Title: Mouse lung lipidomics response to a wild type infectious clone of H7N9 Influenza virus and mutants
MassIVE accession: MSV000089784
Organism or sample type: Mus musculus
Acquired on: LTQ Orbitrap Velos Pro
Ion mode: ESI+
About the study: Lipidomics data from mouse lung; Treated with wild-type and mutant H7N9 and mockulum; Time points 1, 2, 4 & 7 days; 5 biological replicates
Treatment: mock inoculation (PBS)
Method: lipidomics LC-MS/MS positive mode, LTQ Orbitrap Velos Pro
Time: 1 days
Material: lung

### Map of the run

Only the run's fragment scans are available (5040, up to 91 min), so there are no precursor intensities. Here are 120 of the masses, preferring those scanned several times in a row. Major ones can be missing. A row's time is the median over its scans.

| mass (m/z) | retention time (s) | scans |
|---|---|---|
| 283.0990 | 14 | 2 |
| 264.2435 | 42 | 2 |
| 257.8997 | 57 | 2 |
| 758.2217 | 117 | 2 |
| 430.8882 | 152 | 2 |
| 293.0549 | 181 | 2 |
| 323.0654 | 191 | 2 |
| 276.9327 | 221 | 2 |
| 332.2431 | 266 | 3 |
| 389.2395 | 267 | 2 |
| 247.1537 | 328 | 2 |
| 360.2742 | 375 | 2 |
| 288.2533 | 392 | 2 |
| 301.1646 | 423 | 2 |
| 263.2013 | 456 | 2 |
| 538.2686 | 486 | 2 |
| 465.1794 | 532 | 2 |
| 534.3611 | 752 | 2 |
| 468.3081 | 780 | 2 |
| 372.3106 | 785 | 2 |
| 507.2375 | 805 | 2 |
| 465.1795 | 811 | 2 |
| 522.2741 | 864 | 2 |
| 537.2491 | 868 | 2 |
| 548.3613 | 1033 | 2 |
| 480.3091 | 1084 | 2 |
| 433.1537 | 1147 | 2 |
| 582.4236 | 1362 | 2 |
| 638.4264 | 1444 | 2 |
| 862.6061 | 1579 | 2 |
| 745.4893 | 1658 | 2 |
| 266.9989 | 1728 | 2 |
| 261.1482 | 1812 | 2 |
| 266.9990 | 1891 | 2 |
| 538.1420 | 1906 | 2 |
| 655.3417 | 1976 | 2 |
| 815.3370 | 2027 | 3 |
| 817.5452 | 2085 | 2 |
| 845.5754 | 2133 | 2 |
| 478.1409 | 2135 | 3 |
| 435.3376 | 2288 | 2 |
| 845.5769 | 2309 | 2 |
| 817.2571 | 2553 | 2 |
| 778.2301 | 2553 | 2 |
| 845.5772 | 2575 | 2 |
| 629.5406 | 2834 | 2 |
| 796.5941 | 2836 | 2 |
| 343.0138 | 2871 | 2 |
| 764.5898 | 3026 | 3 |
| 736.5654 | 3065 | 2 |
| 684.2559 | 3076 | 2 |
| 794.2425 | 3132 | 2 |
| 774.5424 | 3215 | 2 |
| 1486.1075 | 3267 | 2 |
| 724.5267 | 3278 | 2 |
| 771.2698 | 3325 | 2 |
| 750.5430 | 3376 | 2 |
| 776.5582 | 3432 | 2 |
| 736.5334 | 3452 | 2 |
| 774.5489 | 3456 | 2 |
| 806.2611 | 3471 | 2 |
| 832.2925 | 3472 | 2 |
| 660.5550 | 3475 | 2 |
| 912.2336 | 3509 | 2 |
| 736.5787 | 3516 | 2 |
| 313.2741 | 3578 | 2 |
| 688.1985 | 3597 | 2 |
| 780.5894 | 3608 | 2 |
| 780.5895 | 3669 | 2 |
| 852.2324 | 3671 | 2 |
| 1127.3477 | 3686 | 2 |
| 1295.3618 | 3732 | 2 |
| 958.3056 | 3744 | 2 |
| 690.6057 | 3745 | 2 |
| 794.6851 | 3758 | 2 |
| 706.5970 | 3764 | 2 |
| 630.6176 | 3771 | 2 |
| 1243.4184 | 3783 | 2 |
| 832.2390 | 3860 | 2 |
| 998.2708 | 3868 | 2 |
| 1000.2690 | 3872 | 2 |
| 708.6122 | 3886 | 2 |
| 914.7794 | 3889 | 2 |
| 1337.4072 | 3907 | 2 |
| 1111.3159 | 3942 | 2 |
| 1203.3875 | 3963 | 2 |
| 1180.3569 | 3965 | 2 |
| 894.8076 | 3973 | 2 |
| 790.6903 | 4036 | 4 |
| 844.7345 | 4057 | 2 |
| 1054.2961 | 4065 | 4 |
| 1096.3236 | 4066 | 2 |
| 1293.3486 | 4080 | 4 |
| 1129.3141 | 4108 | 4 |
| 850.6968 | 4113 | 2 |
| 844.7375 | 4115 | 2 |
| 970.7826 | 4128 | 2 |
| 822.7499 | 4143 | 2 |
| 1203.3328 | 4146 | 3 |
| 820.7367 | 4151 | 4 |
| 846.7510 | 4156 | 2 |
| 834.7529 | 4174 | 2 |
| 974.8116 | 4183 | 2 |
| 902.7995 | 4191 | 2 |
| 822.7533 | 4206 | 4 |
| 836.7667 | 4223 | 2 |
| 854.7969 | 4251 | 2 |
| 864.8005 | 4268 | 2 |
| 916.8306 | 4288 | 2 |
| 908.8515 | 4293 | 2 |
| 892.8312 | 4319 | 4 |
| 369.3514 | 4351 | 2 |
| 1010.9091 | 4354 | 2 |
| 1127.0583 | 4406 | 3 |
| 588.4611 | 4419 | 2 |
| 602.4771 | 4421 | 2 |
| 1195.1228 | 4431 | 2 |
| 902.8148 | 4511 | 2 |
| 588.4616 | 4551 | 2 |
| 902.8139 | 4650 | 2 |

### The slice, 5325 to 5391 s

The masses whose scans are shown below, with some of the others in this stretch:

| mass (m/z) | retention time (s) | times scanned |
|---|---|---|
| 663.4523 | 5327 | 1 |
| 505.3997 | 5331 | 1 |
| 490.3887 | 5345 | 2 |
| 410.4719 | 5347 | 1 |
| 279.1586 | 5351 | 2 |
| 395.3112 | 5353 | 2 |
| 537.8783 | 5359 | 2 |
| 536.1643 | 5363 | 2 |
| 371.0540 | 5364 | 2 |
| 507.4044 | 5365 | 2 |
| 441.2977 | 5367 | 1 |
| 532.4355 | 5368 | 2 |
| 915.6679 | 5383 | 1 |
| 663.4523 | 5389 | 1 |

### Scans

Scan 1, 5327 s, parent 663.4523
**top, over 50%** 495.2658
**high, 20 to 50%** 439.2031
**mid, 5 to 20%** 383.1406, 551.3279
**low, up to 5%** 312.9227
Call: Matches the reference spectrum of Tris(2,4-di-tert-butylphenyl)phosphate. Formula C42H63O4P, ion [M+H]+, structure CC(C)(C)c1ccc(OP(=O)(Oc2ccc(C(C)(C)C)cc2C(C)(C)C)Oc2ccc(C(C)(C)C)cc2C(C)(C)C)c(C(C)(C)C)c1. Stereochemistry is not determined. (Organic acids and derivatives > Organic phosphoric acids and derivatives).
Peaks: 383.1406 = C22H24O4P+; 439.2031 = C26H32O4P+; 495.2658 = C30H40O4P+; 551.3279 = C34H48O4P+

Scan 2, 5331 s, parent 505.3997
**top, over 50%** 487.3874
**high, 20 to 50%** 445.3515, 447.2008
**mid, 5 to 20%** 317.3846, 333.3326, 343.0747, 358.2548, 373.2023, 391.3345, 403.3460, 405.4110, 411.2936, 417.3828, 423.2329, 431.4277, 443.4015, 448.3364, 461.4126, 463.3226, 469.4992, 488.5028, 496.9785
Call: Tentative composition C30H53N2O4+.

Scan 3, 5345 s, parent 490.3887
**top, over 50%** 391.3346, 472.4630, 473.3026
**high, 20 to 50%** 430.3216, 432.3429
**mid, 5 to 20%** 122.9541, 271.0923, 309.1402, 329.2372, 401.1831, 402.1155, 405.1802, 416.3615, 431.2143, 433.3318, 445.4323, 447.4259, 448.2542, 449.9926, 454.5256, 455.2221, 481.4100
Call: Tentative composition C30H52NO4+.

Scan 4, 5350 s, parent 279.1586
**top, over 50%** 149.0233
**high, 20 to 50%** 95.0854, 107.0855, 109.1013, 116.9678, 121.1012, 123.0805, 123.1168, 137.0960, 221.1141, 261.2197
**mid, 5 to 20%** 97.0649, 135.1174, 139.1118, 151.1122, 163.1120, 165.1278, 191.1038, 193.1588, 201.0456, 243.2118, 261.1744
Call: The ion is C16H23O4+. Estimated probability 1.00.
Chance of each structure for C16H22O4 [M+H]+: Dibutyl phthalate, CCCCOC(=O)c1ccccc1C(=O)OCCCC (0.07); Octyl hydrogen phthalate, CCCCCCCCOC(=O)c1ccccc1C(=O)O (0.03); not listed (0.90)
Peaks: 95.0854 = C7H11+; 97.0649 = C6H9O+; 107.0855 = C8H11+; 109.1013 = C8H13+; 121.1012 = C9H13+; 123.0805 = C8H11O+; 123.1168 = C9H15+; 135.1174 = C10H15+; 137.0960 = C9H13O+; 139.1118 = C9H15O+; 149.0233 = C8H5O3+; 151.1122 = C10H15O+; 163.1120 = C11H15O+; 165.1278 = C11H17O+; 193.1588 = C13H21O+ loss of C3H2O3

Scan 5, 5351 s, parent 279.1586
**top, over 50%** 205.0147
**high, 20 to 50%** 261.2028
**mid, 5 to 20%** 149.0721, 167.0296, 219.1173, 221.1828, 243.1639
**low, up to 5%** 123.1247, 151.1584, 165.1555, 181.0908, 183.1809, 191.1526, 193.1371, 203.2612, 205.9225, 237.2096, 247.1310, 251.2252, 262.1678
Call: The ion is C16H23O4+. A better scan would help confirm this. Much of the strong signal is not assigned to this ion.

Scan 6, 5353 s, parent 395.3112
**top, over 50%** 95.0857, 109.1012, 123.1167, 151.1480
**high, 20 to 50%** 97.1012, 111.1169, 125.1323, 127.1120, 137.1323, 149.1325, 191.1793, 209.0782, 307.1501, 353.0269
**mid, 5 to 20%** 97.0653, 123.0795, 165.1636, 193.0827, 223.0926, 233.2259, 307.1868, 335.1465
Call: Fragments with one fitting formula: 165.1636 C12H21+, 151.1480 C11H19+, 149.1325 C11H17+, 137.1323 C10H17+, 127.1120 C8H15O+, 125.1323 C9H17+, 123.1167 C9H15+, 111.1169 C8H15+, 109.1012 C8H13+, 97.1012 C7H13+, 97.0653 C6H9O+, 95.0857 C7H11+. Formula: undetermined. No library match.

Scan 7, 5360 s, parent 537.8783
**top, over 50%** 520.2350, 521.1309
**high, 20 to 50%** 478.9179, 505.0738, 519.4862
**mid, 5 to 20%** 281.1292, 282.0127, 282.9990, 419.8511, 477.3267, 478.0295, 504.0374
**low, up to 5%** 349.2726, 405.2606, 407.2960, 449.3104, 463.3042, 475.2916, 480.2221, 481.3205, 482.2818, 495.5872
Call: Likely inorganic or metal-containing ion. A better scan would help confirm this. Estimated probability 0.78.

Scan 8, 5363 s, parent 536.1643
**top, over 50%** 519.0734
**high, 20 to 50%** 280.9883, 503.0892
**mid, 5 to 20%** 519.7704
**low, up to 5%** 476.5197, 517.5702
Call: Likely siloxane background ion. A better scan would help confirm this. Estimated probability 0.93.

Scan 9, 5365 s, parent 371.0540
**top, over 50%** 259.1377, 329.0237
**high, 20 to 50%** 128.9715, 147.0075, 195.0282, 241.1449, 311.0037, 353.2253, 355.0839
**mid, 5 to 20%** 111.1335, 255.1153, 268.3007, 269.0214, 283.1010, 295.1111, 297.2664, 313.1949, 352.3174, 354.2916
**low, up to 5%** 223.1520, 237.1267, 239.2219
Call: Likely metal adduct ion. A better scan would help confirm this. Estimated probability 0.76.

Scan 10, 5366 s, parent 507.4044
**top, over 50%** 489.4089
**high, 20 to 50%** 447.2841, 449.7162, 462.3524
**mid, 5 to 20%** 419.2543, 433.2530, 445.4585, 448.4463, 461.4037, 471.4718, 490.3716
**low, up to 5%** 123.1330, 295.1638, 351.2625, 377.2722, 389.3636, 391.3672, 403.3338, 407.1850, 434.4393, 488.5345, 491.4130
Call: Tentative composition C31H55O5+. A better scan would help confirm this. Much of the strong signal is not assigned to this ion.

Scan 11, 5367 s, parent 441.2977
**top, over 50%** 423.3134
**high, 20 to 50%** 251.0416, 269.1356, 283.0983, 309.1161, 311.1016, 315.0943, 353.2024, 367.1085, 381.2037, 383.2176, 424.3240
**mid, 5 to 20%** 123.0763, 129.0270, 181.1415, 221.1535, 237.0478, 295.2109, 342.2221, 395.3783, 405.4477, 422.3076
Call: Tentative composition C26H42NaO4+. This ion alone may not settle the call.

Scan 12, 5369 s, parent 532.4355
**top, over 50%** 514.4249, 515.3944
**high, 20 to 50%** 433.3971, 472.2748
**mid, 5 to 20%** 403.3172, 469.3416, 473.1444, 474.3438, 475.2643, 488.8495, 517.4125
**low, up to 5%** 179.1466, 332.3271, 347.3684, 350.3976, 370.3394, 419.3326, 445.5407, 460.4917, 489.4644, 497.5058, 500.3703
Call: Tentative composition C33H58NO4+.

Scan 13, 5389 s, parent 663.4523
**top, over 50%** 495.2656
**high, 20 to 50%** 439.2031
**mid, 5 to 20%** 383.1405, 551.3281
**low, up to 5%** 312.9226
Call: Level 2: Tris(2,4-di-tert-butylphenyl)phosphate | C42H63O4P | [M+H]+ | CC(C)(C)c1ccc(OP(=O)(Oc2ccc(C(C)(C)C)cc2C(C)(C)C)Oc2ccc(C(C)(C)C)cc2C(C)(C)C)c(C(C)(C)C)c1. Belongs to Organic acids and derivatives > Organic phosphoric acids and derivatives.
Peaks: 383.1405 = C22H24O4P+; 439.2031 = C26H32O4P+; 495.2656 = C30H40O4P+; 551.3281 = C34H48O4P+

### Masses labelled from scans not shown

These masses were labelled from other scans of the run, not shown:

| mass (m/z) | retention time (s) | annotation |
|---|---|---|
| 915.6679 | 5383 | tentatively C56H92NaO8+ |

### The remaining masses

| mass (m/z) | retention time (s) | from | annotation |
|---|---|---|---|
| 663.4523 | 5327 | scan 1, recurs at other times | putatively Tris(2,4-di-tert-butylphenyl)phosphate, C42H63O4P [M+H]+, usually a lab contaminant (perhaps background, or a peak's tail) |
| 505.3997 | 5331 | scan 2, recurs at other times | tentatively C30H53N2O4+ (perhaps background, or a peak's tail) |
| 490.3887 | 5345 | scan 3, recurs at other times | tentatively C30H52NO4+ (perhaps background, or a peak's tail) |
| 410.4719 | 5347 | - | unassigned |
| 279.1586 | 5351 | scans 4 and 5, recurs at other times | C16H23O4+ (perhaps background, or a peak's tail) |
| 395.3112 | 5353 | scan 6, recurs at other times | unassigned (perhaps background, or a peak's tail) |
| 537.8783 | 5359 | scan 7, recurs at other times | probably an inorganic or metal-containing ion (perhaps background, or a peak's tail) |
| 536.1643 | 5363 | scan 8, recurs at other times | probably a siloxane background ion (perhaps background, or a peak's tail) |
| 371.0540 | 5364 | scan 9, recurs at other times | probably a metal adduct ion (perhaps background, or a peak's tail) |
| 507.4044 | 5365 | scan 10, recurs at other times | tentatively C31H55O5+ (the spectrum may be mixed) (perhaps background, or a peak's tail) |
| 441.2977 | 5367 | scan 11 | tentatively C26H42NaO4+ |
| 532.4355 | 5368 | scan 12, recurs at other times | tentatively C33H58NO4+ (perhaps background, or a peak's tail) |
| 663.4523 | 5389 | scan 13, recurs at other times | putatively Tris(2,4-di-tert-butylphenyl)phosphate, C42H63O4P [M+H]+, usually a lab contaminant (perhaps background, or a peak's tail) |